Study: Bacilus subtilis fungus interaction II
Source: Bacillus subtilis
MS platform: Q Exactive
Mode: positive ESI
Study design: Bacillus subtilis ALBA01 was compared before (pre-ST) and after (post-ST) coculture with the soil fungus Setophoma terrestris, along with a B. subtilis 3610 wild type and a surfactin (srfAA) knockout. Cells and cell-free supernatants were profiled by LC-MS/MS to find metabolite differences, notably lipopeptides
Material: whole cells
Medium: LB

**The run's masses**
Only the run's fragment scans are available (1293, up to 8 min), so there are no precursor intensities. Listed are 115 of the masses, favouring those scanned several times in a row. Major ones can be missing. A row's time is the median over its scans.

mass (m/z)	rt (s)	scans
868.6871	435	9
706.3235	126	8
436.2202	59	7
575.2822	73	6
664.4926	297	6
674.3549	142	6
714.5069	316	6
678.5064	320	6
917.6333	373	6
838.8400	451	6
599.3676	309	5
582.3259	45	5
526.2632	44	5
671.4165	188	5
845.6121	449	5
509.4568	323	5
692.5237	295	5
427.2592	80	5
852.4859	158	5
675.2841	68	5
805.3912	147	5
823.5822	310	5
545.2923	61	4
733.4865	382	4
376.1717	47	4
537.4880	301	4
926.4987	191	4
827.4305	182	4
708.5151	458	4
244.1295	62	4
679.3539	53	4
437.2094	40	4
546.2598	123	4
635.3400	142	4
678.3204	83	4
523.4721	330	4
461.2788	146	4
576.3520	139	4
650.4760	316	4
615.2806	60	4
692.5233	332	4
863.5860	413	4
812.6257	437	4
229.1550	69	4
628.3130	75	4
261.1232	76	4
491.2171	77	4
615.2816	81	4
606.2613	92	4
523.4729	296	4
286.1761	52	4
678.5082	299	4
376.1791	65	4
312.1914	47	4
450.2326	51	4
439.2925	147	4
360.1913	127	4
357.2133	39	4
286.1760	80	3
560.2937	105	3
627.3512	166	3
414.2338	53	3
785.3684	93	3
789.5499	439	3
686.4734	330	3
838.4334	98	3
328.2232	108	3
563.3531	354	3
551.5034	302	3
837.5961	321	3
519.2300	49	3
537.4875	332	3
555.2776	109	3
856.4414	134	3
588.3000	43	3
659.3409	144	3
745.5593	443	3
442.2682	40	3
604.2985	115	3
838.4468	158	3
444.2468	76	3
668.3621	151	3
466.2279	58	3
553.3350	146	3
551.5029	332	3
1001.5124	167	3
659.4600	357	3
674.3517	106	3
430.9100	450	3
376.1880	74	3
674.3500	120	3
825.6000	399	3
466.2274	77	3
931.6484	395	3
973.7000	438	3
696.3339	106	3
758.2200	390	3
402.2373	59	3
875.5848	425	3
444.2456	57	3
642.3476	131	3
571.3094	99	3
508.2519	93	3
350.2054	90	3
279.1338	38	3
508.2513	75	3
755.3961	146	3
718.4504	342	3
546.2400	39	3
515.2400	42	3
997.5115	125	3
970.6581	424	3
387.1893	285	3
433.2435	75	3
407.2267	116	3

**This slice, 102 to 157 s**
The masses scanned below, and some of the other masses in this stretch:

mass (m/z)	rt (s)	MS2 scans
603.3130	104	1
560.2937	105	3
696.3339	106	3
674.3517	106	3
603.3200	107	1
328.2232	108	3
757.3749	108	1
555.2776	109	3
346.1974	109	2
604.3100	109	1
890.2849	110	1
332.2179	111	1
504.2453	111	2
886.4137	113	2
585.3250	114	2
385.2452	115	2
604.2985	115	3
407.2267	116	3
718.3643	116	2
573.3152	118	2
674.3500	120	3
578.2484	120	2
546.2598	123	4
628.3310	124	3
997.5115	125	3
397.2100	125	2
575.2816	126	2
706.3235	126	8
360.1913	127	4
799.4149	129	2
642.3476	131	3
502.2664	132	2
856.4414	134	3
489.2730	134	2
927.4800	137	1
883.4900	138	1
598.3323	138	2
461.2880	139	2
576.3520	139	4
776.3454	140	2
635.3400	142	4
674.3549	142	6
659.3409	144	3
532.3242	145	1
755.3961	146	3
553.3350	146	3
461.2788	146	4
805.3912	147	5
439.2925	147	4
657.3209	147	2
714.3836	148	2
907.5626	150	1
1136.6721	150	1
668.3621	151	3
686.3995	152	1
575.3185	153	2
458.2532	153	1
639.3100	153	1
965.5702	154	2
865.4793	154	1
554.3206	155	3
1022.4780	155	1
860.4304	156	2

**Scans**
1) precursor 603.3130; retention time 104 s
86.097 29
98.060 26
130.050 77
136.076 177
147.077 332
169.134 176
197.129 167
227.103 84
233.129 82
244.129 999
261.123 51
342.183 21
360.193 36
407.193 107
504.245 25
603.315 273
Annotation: Likely CC(C)C(N)C(=O)N1CCCC1C(=O)NC(Cc1ccc(O)cc1)C(=O)N1CCCC1C(=O)NC(CCC(N)=O)C(=O)O or a close isomer (C29H42N6O8, [M+H]+). (p = 0.77). Likely class: Polypeptides.
Assigned peaks:
- 603.315 = C29H43N6O8+ precursor
- 407.193 = C19H27N4O6+ (loss of C10H16N2O2)
- 261.123 = C14H17N2O3+
- 244.129 = C10H18N3O4+
- 233.129 = C13H17N2O2+
- 197.129 = C10H17N2O2+
- 169.134 = C9H17N2O+
- 147.077 = C5H11N2O3+
- 136.076 = C8H10NO+
- 130.050 = C5H8NO3+

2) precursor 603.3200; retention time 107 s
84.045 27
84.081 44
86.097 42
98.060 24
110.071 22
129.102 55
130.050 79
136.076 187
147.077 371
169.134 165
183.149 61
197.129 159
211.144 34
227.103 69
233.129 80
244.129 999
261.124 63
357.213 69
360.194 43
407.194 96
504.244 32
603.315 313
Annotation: Likely CC(C)C(N)C(=O)N1CCCC1C(=O)NC(Cc1ccc(O)cc1)C(=O)N1CCCC1C(=O)NC(CCC(N)=O)C(=O)O or a close isomer (C29H42N6O8, [M+H]+). (p = 0.77). Likely class: Polypeptides.
Assigned peaks:
- 603.315 = C29H43N6O8+ precursor
- 407.194 = C19H27N4O6+ (loss of C10H16N2O2)
- 357.213 = C16H29N4O5+
- 261.124 = C14H17N2O3+
- 244.129 = C10H18N3O4+
- 233.129 = C13H17N2O2+
- 197.129 = C10H17N2O2+
- 183.149 = C10H19N2O+
- 169.134 = C9H17N2O+
- 147.077 = C5H11N2O3+
- 136.076 = C8H10NO+
- 130.050 = C5H8NO3+
- 129.102 = C6H13N2O+
- 86.097 = C5H12N+
- 84.081 = C5H10N+

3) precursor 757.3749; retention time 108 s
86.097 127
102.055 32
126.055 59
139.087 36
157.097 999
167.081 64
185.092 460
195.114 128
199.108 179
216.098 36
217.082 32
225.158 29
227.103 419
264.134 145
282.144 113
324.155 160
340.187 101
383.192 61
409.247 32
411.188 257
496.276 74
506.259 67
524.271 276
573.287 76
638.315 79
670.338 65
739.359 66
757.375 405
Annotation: C32H53N8O13+; most likely C32H52N8O13 as [M+H]+. No structure assigned. (p = 0.81).
Assigned peaks:
- 757.375 = C32H53N8O13+ precursor
- 739.359 = C32H51N8O12+ (loss of H2O)
- 670.338 = C29H48N7O11+ (loss of C3H5NO2)
- 638.315 = C28H44N7O10+ (loss of C4H9NO3)
- 282.144 = C13H20N3O4+
- 264.134 = C13H18N3O3+
- 199.108 = C9H15N2O3+
- 195.114 = C10H15N2O2+
- 185.092 = C8H13N2O3+
- 167.081 = C8H11N2O2+
- 157.097 = C7H13N2O2+
- 126.055 = C6H8NO2+
- 86.097 = C5H12N+

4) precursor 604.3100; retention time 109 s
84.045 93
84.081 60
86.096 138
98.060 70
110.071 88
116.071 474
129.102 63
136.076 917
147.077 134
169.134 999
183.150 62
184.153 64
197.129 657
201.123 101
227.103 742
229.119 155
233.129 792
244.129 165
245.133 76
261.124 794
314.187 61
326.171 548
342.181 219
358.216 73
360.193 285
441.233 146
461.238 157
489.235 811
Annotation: Low-mass fragments fit 147.077 C5H11N2O3+, 116.071 C5H10NO2+, 86.096 C5H12N+, 84.081 C5H10N+, 84.045 C4H6NO+. No confident formula. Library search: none.

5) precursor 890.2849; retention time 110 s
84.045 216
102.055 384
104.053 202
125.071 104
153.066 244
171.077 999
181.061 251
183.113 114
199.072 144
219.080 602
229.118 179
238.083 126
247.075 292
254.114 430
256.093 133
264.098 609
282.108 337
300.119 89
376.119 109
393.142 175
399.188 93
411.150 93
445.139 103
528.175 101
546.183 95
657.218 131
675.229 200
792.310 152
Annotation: Precursor loses H3PO4 to 792.310. Low-mass fragments fit 102.055 C4H8NO2+, 84.045 C4H6NO+. No confident formula. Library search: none.

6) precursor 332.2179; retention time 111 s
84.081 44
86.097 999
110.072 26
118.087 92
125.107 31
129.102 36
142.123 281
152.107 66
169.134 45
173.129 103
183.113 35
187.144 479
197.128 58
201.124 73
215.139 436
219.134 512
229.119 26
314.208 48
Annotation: [M+H]+ of C15H29N3O5; a weak lead is Ile-Thr-Val, CCC(C)C(N)C(=O)NC(C(=O)NC(C(=O)O)C(C)C)C(C)O or something close to it. (p = 0.52). Likely class: Polypeptides.
Possible structures for C15H29N3O5 [M+H]+ (probability):
- 0.41 Ile-Thr-Val, CCC(C)C(N)C(=O)NC(C(=O)NC(C(=O)O)C(C)C)C(C)O
- 0.07 Leu-Thr-Val, CC(C)CC(N)C(=O)NC(C(=O)NC(C(=O)O)C(C)C)C(C)O
- 0.52 something else
Assigned peaks:
- 314.208 = C15H28N3O4+ (loss of H2O)
- 219.134 = C9H19N2O4+ (loss of C6H11NO)
- 215.139 = C10H19N2O3+ (loss of C5H11NO2)
- 201.124 = C9H17N2O3+ (loss of C6H13NO2)
- 197.128 = C10H17N2O2+ (loss of C5H13NO3)
- 187.144 = C9H19N2O2+ (loss of C6H11NO3)
- 173.129 = C8H17N2O2+ (loss of C7H13NO3)
- 169.134 = C9H17N2O+ (loss of C6H13NO4)
- 152.107 = C9H14NO+ (loss of C6H16N2O4)
- 142.123 = C8H16NO+ (loss of C7H14N2O4)
- 118.087 = C5H12NO2+
- 86.097 = C5H12N+
- 84.081 = C5H10N+

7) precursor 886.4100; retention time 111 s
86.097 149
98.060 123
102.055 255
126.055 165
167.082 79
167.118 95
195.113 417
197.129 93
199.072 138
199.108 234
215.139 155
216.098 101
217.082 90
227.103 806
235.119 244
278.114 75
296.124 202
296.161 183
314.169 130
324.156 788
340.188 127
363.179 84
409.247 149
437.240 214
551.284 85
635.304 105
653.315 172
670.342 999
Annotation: Low-mass fragments fit 102.055 C4H8NO2+, 86.097 C5H12N+. No confident formula. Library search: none.

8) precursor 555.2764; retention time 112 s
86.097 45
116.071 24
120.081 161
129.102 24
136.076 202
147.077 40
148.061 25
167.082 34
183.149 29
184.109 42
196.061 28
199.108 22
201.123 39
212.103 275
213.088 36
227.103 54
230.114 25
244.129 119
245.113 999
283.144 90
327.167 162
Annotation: C24H39N6O9+; most likely C24H38N6O9 as [M+H]+. No structure assigned. (p = 0.82).
Assigned peaks:
- 283.144 = C17H19N2O2+
- 244.129 = C10H18N3O4+
- 212.103 = C9H14N3O3+
- 184.109 = C8H14N3O2+
- 147.077 = C5H11N2O3+
- 136.076 = C8H10NO+
- 120.081 = C8H10N+
- 86.097 = C5H12N+

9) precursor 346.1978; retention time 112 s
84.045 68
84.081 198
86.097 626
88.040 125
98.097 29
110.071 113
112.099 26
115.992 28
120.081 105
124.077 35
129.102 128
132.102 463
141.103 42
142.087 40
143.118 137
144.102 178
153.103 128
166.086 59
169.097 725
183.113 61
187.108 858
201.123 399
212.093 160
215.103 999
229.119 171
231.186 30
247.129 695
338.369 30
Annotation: Best ion formula, uncertain: C15H28N3O6+. (p = 0.79).
Possible structures for C15H27N3O6 [M+H]+ (probability):
- 0.04 Leu-Asp-Val, CC(C)CC(N)C(=O)NC(CC(=O)O)C(=O)NC(C(=O)O)C(C)C
- 0.04 Ile-Asp-Val, CCC(C)C(N)C(=O)NC(CC(=O)O)C(=O)NC(C(=O)O)C(C)C
- 0.04 Val-Asp-Ile, CCC(C)C(NC(=O)C(CC(=O)O)NC(=O)C(N)C(C)C)C(=O)O
- 0.03 Val-Asp-Leu, CC(C)CC(NC(=O)C(CC(=O)O)NC(=O)C(N)C(C)C)C(=O)O
- 0.85 something else
Assigned peaks:
- 247.129 = C10H19N2O5+ (loss of C5H9NO)
- 229.119 = C10H17N2O4+ (loss of C5H11NO2)
- 215.103 = C9H15N2O4+ (loss of C6H13NO2)
- 212.093 = C10H14NO4+ (loss of C5H14N2O2)
- 201.123 = C9H17N2O3+ (loss of C6H11NO3)
- 187.108 = C8H15N2O3+ (loss of C7H13NO3)
- 183.113 = C9H15N2O2+ (loss of C6H13NO4)
- 169.097 = C8H13N2O2+ (loss of C7H15NO4)
- 166.086 = C9H12NO2+ (loss of C6H16N2O4)
- 153.103 = C8H13N2O+ (loss of C7H15NO5)
- 144.102 = C7H14NO2+
- 143.118 = C7H15N2O+
- 142.087 = C7H12NO2+
- 141.103 = C7H13N2O+
- 132.102 = C6H14NO2+
- 129.102 = C6H13N2O+
- 120.081 = C8H10N+
- 110.071 = C5H8N3+
- 88.040 = C3H6NO2+
- 86.097 = C5H12N+
- 84.081 = C5H10N+
- 84.045 = C4H6NO+

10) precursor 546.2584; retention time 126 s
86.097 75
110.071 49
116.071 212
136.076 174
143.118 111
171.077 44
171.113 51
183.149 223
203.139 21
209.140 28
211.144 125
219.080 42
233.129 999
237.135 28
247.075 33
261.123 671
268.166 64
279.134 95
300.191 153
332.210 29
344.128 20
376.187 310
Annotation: C23H40N5O8S+; most likely C23H39N5O8S as [M+H]+. No structure assigned. (p = 0.90). Likely class: Polypeptides. This scan alone may not settle the call.
Possible structures for C23H39N5O8S [M+H]+ (probability):
- 0.09 CSCCC(NC(=O)C1CCCN1C(=O)C(N)CCC(=O)O)C(=O)NC(CC(C)C)C(=O)NCC(=O)O (in silico)
- 0.03 CCC(C)C(NC(=O)C(CCSC)NC(=O)C1CCCN1C(=O)C(N)CCC(=O)O)C(=O)NCC(=O)O (in silico)
- 0.88 something else
Assigned peaks:
- 300.191 = C14H26N3O4+
- 279.134 = C14H19N2O4+
- 268.166 = C13H22N3O3+
- 261.123 = C14H17N2O3+
- 233.129 = C13H17N2O2+
- 211.144 = C11H19N2O2+
- 183.149 = C10H19N2O+
- 171.113 = C8H15N2O2+
- 171.077 = C7H11N2O3+
- 143.118 = C7H15N2O+
- 136.076 = C8H10NO+
- 116.071 = C5H10NO2+
- 110.071 = C5H8N3+
- 86.097 = C5H12N+

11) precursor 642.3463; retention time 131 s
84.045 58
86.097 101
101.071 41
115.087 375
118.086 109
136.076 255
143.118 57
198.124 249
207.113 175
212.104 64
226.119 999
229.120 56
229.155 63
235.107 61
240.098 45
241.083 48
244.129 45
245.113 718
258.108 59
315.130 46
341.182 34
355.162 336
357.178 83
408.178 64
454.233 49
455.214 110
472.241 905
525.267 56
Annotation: C28H48N7O10+; most likely C28H47N7O10 as [M+H]+. No structure assigned. This scan alone may not settle the call. (p = 0.80).
Assigned peaks:
- 525.267 = C23H37N6O8+ (loss of C5H11NO2)
- 472.241 = C20H34N5O8+ (loss of C8H14N2O2)
- 455.214 = C20H31N4O8+ (loss of C8H17N3O2)
- 408.178 = C19H26N3O7+
- 258.108 = C10H16N3O5+
- 244.129 = C10H18N3O4+
- 229.155 = C11H21N2O3+
- 226.119 = C10H16N3O3+
- 212.104 = C9H14N3O3+
- 207.113 = C11H15N2O2+
- 198.124 = C9H16N3O2+
- 143.118 = C7H15N2O+
- 136.076 = C8H10NO+
- 118.086 = C5H12NO2+
- 115.087 = C5H11N2O+
- 101.071 = C4H9N2O+
- 86.097 = C5H12N+
- 84.045 = C4H6NO+

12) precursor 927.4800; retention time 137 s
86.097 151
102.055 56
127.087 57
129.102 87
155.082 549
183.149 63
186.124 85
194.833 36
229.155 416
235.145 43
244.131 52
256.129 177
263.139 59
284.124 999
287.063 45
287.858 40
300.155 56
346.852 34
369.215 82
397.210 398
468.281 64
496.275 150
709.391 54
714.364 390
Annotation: Best ion formula, uncertain: C40H67N10O15+. (p = 0.65).
Assigned peaks:
- 263.139 = C14H19N2O3+
- 235.145 = C13H19N2O2+
- 229.155 = C11H21N2O3+
- 186.124 = C8H16N3O2+
- 183.149 = C10H19N2O+
- 155.082 = C7H11N2O2+
- 129.102 = C6H13N2O+
- 127.087 = C6H11N2O+
- 102.055 = C4H8NO2+
- 86.097 = C5H12N+

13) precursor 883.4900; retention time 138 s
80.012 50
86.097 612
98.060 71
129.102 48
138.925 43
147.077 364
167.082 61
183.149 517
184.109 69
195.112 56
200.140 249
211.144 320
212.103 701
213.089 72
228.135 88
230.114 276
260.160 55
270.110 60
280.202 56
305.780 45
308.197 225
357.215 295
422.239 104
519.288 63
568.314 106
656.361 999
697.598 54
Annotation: C39H67N10O13+; most likely C39H66N10O13 as [M+H]+. No structure assigned. (p = 0.89). Likely class: Polypeptides. This scan alone may not settle the call.
Assigned peaks:
- 308.197 = C16H26N3O3+
- 280.202 = C15H26N3O2+
- 260.160 = C11H22N3O4+
- 228.135 = C10H18N3O3+
- 212.103 = C9H14N3O3+
- 211.144 = C11H19N2O2+
- 200.140 = C9H18N3O2+
- 184.109 = C8H14N3O2+
- 183.149 = C10H19N2O+
- 167.082 = C8H11N2O2+
- 147.077 = C5H11N2O3+
- 129.102 = C6H13N2O+
- 98.060 = C5H8NO+
- 86.097 = C5H12N+

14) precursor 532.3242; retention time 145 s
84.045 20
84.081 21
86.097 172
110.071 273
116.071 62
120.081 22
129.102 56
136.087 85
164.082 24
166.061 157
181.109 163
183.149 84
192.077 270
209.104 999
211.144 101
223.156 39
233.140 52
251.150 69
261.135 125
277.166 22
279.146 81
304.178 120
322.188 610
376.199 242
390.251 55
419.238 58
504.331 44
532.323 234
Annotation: Best ion formula, uncertain: C26H42N7O5+. (p = 0.56).
Assigned peaks:
- 532.323 = C26H42N7O5+ precursor
- 504.331 = C25H42N7O4+ (loss of CO)
- 390.251 = C20H32N5O3+ (loss of C6H10N2O2)
- 376.199 = C18H26N5O4+ (loss of C8H16N2O)
- 322.188 = C15H24N5O3+
- 304.178 = C15H22N5O2+
- 279.146 = C13H19N4O3+
- 261.135 = C13H17N4O2+
- 251.150 = C12H19N4O2+
- 233.140 = C12H17N4O+
- 211.144 = C11H19N2O2+
- 209.104 = C9H13N4O2+
- 192.077 = C9H10N3O2+
- 183.149 = C10H19N2O+
- 181.109 = C8H13N4O+
- 166.061 = C7H8N3O2+
- 136.087 = C7H10N3+
- 129.102 = C6H13N2O+
- 116.071 = C5H10NO2+
- 110.071 = C5H8N3+
- 86.097 = C5H12N+

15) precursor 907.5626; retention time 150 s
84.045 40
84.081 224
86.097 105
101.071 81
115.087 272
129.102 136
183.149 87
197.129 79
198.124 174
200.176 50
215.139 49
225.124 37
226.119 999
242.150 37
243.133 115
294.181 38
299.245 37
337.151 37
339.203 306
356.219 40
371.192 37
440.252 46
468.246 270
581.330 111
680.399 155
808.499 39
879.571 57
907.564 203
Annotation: C43H75N10O11+; most likely C43H74N10O11 as [M+H]+. No structure assigned. (p = 0.79). Likely class: Carboxylic acids and derivatives.
Assigned peaks:
- 907.564 = C43H75N10O11+ precursor
- 879.571 = C42H75N10O10+ (loss of CO)
- 226.119 = C10H16N3O3+
- 215.139 = C10H19N2O3+
- 200.176 = C10H22N3O+
- 198.124 = C9H16N3O2+
- 197.129 = C10H17N2O2+
- 183.149 = C10H19N2O+
- 129.102 = C6H13N2O+
- 115.087 = C5H11N2O+
- 101.071 = C4H9N2O+
- 86.097 = C5H12N+
- 84.081 = C5H10N+
- 84.045 = C4H6NO+

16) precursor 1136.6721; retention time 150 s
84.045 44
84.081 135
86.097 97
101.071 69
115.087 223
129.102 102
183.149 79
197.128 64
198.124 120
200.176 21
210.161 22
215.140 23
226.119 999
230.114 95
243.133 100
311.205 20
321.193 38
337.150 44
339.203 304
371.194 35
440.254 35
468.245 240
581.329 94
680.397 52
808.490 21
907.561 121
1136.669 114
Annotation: Low-mass fragments fit 115.087 C5H11N2O+, 101.071 C4H9N2O+, 86.097 C5H12N+, 84.081 C5H10N+. No confident formula. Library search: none.

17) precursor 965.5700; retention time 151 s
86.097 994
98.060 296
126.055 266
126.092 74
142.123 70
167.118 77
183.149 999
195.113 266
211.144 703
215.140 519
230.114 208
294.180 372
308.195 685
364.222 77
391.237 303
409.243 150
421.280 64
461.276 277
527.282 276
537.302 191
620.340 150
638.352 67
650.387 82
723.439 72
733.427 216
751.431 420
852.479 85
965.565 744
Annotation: Best ion formula, uncertain: C45H77N10O13+. (p = 0.51).
Assigned peaks:
- 965.565 = C45H77N10O13+ precursor
- 852.479 = C39H66N9O12+ (loss of C6H11NO)
- 215.140 = C10H19N2O3+
- 211.144 = C11H19N2O2+
- 195.113 = C10H15N2O2+
- 183.149 = C10H19N2O+
- 167.118 = C9H15N2O+
- 142.123 = C8H16NO+
- 126.092 = C7H12NO+
- 126.055 = C6H8NO2+
- 98.060 = C5H8NO+
- 86.097 = C5H12N+

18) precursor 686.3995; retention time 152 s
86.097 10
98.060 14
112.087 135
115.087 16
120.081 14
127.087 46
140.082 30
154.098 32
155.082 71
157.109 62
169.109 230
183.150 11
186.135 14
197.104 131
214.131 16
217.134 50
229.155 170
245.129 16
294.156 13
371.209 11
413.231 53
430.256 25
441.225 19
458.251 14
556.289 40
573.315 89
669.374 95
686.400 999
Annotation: [M+H]+ of C33H51N9O7; a weak lead is CCC(C)C(NC(=O)C1CCCN1C(=O)C(Cc1ccccc1)NC(=O)C1CCCN1C(=O)CNC(=O)C(N)CCCNC(=N)N)C(=O)O or something close to it. (p = 0.69).
Assigned peaks:
- 686.400 = C33H52N9O7+ precursor
- 669.374 = C33H49N8O7+ (loss of NH3)
- 556.289 = C27H38N7O6+ (loss of C6H14N2O)
- 245.129 = C14H17N2O2+
- 229.155 = C11H21N2O3+
- 217.134 = C13H17N2O+
- 214.131 = C8H16N5O2+
- 197.104 = C8H13N4O2+
- 186.135 = C7H16N5O+
- 183.150 = C10H19N2O+
- 169.109 = C7H13N4O+
- 157.109 = C6H13N4O+
- 155.082 = C7H11N2O2+
- 154.098 = C7H12N3O+
- 140.082 = C6H10N3O+
- 127.087 = C6H11N2O+
- 120.081 = C8H10N+
- 115.087 = C5H11N2O+
- 112.087 = C5H10N3+
- 98.060 = C5H8NO+
- 86.097 = C5H12N+

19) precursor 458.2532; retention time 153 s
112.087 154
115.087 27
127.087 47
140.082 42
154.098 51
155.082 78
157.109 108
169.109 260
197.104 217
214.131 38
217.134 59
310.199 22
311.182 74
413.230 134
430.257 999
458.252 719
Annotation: Best ion formula, uncertain: C22H32N7O4+. (p = 0.80). Likely class: Carboxylic acids and derivatives.
Possible structures for C22H31N7O4 [M+H]+ (probability):
- 0.08 N=C(N)NCCCC1NC(=O)CNC(=O)C2CCCN2C(=O)C(Cc2ccccc2)NC1=O (in silico)
- 0.04 N=C(N)NCCCC1NC(=O)C(Cc2ccccc2)NC(=O)C2CCCN2C(=O)CNC1=O (in silico)
- 0.88 something else
Assigned peaks:
- 458.252 = C22H32N7O4+ precursor
- 430.257 = C21H32N7O3+ (loss of CO)
- 413.230 = C21H29N6O3+ (loss of CH3NO)
- 311.182 = C13H23N6O3+ (loss of C9H9NO)
- 217.134 = C13H17N2O+
- 197.104 = C8H13N4O2+
- 169.109 = C7H13N4O+
- 157.109 = C6H13N4O+
- 155.082 = C7H11N2O2+
- 154.098 = C7H12N3O+
- 140.082 = C6H10N3O+
- 127.087 = C6H11N2O+
- 112.087 = C5H10N3+

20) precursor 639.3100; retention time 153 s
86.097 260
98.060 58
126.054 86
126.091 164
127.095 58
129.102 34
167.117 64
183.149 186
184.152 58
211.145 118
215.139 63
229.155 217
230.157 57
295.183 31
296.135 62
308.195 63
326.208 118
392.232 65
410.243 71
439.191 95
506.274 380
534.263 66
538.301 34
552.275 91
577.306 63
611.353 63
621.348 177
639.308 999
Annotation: C30H44N6NaO8+; most likely C30H44N6O8 as [M+Na]+. No structure assigned. (p = 0.85). Likely class: Polypeptides. Another ion of the same compound would help confirm this.
Assigned peaks:
- 639.308 = C30H44N6NaO8+ precursor
- 534.263 = C28H34N6O5+•
- 215.139 = C10H19N2O3+
- 211.145 = C11H19N2O2+
- 183.149 = C10H19N2O+
- 167.117 = C7H13N5+•
- 129.102 = C6H13N2O+
- 126.091 = C7H12NO+
- 126.054 = C6H8NO2+
- 98.060 = C5H8NO+
- 86.097 = C5H12N+

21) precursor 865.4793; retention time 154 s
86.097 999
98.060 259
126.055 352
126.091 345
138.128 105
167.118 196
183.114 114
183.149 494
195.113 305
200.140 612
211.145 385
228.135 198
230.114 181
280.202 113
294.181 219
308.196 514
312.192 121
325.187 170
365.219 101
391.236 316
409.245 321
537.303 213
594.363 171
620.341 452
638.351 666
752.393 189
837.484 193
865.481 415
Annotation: Precursor loses CO to 837.484. Low-mass fragments fit 138.128 C9H16N+, 86.097 C5H12N+. No confident formula. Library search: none.

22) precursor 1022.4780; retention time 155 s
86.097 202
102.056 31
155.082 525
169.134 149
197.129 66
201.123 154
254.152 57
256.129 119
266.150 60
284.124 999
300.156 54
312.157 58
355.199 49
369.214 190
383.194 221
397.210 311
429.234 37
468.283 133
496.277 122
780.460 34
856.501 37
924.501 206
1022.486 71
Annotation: Precursor loses H3PO4 to 924.501. Low-mass fragments fit 86.097 C5H12N+. No confident formula. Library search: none.

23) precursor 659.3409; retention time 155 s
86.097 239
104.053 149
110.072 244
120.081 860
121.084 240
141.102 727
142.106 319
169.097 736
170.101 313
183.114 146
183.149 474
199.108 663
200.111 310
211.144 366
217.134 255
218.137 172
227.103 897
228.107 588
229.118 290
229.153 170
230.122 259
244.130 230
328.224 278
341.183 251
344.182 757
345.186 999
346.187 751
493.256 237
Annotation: [M+H]+ of C32H46N6O9; a weak lead is CC(NC(=O)C(N)C(C)C)C(=O)N1CCCC1C(=O)NC(Cc1ccccc1)C(=O)N1CCCC1C(=O)NC(CCC(=O)O)C(=O)O or something close to it. (p = 0.50).
Assigned peaks:
- 344.182 = C15H26N3O6+
- 328.224 = C16H30N3O4+
- 244.130 = C10H18N3O4+
- 229.118 = C10H17N2O4+
- 217.134 = C13H17N2O+
- 211.144 = C11H19N2O2+
- 199.108 = C9H15N2O3+
- 183.149 = C10H19N2O+
- 183.114 = C9H15N2O2+
- 169.097 = C8H13N2O2+
- 141.102 = C7H13N2O+
- 120.081 = C8H10N+
- 110.072 = C5H8N3+
- 86.097 = C5H12N+

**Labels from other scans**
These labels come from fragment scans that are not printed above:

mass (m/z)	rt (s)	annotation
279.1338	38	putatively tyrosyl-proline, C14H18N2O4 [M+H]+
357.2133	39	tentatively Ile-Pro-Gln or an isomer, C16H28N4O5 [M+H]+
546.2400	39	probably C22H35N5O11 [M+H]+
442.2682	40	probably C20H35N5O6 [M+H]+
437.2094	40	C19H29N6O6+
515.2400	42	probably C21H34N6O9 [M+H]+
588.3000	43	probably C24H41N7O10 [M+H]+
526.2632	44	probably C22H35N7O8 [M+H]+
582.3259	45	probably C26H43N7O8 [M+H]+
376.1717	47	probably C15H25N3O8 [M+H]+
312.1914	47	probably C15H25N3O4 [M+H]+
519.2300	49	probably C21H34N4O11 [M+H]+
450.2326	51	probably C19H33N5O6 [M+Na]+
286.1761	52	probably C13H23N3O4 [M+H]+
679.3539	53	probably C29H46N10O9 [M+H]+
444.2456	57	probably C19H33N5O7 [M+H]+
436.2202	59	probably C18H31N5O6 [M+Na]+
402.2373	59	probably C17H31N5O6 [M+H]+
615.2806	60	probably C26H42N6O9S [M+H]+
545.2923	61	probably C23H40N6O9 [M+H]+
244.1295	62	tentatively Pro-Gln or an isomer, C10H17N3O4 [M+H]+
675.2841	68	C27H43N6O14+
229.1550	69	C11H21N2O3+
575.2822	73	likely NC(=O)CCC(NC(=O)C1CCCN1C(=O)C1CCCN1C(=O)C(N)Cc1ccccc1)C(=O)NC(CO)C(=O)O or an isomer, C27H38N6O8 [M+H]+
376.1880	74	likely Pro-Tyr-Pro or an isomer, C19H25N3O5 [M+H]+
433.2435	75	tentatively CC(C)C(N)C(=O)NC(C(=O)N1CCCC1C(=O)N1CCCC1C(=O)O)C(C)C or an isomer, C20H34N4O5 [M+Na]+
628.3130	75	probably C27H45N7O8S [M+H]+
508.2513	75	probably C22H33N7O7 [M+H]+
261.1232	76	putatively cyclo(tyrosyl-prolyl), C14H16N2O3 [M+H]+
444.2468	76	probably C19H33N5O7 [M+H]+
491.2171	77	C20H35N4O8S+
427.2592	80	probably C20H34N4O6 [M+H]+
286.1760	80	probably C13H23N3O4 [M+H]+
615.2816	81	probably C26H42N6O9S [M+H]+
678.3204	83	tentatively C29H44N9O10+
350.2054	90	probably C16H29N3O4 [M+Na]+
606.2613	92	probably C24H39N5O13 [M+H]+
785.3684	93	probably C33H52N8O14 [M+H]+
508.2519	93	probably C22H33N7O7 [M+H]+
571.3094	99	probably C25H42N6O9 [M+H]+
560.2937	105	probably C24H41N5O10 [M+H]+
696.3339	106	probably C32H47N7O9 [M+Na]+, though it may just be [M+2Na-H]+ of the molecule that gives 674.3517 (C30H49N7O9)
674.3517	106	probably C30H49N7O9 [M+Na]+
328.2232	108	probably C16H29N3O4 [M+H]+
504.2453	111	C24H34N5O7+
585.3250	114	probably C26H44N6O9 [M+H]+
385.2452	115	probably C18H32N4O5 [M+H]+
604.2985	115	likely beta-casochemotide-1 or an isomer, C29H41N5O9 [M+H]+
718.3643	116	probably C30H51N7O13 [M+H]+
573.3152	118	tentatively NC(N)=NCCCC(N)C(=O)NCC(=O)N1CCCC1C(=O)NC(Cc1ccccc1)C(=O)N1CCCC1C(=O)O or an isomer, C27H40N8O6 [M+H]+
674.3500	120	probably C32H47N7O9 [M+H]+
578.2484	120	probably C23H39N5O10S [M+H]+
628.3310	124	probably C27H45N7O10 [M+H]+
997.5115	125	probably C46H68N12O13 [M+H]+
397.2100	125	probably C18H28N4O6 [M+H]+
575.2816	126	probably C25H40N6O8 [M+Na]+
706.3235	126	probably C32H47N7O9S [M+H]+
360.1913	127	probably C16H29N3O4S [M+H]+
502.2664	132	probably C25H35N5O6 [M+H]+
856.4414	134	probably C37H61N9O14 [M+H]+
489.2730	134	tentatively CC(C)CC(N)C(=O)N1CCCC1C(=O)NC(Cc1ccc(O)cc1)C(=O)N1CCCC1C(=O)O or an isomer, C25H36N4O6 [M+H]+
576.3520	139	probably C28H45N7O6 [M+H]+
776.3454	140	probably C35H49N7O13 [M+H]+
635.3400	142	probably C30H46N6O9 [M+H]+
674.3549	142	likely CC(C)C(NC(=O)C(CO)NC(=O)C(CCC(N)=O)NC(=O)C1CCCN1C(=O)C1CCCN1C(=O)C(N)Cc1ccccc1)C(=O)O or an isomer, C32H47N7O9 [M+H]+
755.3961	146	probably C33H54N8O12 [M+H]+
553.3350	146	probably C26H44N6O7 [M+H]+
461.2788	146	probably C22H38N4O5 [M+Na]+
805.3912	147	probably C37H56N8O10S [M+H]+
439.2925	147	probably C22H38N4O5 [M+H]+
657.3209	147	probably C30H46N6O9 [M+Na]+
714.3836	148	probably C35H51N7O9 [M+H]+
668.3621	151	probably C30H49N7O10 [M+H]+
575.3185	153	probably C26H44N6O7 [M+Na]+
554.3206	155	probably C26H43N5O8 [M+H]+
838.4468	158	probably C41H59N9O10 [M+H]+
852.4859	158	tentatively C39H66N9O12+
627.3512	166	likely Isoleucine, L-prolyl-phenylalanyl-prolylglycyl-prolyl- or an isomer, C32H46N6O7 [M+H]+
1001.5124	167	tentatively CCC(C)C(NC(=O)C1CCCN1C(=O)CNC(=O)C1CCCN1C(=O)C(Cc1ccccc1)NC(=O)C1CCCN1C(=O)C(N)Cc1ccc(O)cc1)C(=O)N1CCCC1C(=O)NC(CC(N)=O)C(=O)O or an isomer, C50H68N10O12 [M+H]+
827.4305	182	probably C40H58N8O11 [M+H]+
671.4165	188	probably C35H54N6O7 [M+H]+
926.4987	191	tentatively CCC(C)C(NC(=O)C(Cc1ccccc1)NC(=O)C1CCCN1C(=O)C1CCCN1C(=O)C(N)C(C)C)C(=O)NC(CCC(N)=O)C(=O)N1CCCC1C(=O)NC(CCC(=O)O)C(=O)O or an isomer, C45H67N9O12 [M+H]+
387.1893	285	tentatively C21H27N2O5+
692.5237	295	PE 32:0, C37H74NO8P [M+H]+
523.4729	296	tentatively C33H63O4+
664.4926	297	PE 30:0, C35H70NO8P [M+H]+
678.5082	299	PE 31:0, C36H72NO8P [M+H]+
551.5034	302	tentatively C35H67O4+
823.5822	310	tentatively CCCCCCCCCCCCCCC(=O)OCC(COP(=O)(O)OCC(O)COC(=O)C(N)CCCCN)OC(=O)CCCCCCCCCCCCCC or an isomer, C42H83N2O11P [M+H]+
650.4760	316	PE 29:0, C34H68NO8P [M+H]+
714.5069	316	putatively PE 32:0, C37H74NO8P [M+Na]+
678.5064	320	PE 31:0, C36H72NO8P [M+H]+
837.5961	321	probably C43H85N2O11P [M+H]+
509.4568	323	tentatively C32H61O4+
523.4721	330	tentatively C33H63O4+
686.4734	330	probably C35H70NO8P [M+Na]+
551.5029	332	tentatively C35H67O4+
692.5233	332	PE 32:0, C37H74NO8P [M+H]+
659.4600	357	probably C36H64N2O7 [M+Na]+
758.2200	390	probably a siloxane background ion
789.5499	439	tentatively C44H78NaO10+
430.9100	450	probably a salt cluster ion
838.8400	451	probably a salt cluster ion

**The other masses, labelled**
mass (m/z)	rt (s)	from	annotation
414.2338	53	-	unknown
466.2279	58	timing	probably [M+Na]+ of the molecule that gives 444.2456 (C19H33N5O7)
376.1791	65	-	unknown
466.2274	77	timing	probably [M+Na]+ of the molecule that gives 444.2468 (C19H33N5O7)
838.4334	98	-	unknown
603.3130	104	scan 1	likely CC(C)C(N)C(=O)N1CCCC1C(=O)NC(Cc1ccc(O)cc1)C(=O)N1CCCC1C(=O)NC(CCC(N)=O)C(=O)O or an isomer, C29H42N6O8 [M+H]+
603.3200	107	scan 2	likely CC(C)C(N)C(=O)N1CCCC1C(=O)NC(Cc1ccc(O)cc1)C(=O)N1CCCC1C(=O)NC(CCC(N)=O)C(=O)O or an isomer, C29H42N6O8 [M+H]+
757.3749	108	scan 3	probably C32H52N8O13 [M+H]+
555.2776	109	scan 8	probably C24H38N6O9 [M+H]+
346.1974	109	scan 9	tentatively C15H28N3O6+
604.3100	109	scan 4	unknown
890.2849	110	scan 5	unknown
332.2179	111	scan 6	tentatively Ile-Thr-Val or an isomer, C15H29N3O5 [M+H]+
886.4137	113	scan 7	unknown
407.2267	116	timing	probably [M+Na]+ of the molecule that gives 385.2452 (C18H32N4O5)
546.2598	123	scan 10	probably C23H39N5O8S [M+H]+
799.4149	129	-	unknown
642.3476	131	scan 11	probably C28H47N7O10 [M+H]+
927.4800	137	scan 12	tentatively C40H67N10O15+
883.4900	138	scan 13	probably C39H66N10O13 [M+H]+
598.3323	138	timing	probably [M+Na]+ of the molecule that gives 576.3520 (C28H45N7O6)
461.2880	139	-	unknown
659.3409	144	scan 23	tentatively CC(NC(=O)C(N)C(C)C)C(=O)N1CCCC1C(=O)NC(Cc1ccccc1)C(=O)N1CCCC1C(=O)NC(CCC(=O)O)C(=O)O or an isomer, C32H46N6O9 [M+H]+
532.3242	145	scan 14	tentatively C26H42N7O5+
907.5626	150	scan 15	probably C43H74N10O11 [M+H]+
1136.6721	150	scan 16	unknown
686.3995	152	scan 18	tentatively CCC(C)C(NC(=O)C1CCCN1C(=O)C(Cc1ccccc1)NC(=O)C1CCCN1C(=O)CNC(=O)C(N)CCCNC(=N)N)C(=O)O or an isomer, C33H51N9O7 [M+H]+
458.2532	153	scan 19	tentatively C22H32N7O4+
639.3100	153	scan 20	probably C30H44N6O8 [M+Na]+
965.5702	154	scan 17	tentatively C45H77N10O13+
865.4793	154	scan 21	unknown
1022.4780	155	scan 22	unknown
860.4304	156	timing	probably [M+Na]+ of the molecule that gives 838.4468 (C41H59N9O10)
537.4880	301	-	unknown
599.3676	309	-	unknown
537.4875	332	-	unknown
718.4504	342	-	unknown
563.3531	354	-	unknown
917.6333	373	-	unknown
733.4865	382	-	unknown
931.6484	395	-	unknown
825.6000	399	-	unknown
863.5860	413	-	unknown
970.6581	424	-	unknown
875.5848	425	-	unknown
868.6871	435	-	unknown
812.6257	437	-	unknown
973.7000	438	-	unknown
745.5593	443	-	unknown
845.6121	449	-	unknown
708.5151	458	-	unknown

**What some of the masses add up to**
- At 57 s, 2 masses probably come from one molecule, C19H33N5O7: 444.2456 [M+H]+ and 466.2279 [M+Na]+.
- At 76 s, 2 masses probably come from one molecule, C19H33N5O7: 444.2468 [M+H]+ and 466.2274 [M+Na]+.
- At 115 s, 2 masses probably come from one molecule, C18H32N4O5: 385.2452 [M+H]+ and 407.2267 [M+Na]+.
- At 139 s, 2 masses probably come from one molecule, C28H45N7O6: 576.3520 [M+H]+ and 598.3323 [M+Na]+.
- At 158 s, 2 masses probably come from one molecule, C41H59N9O10: 838.4468 [M+H]+ and 860.4304 [M+Na]+.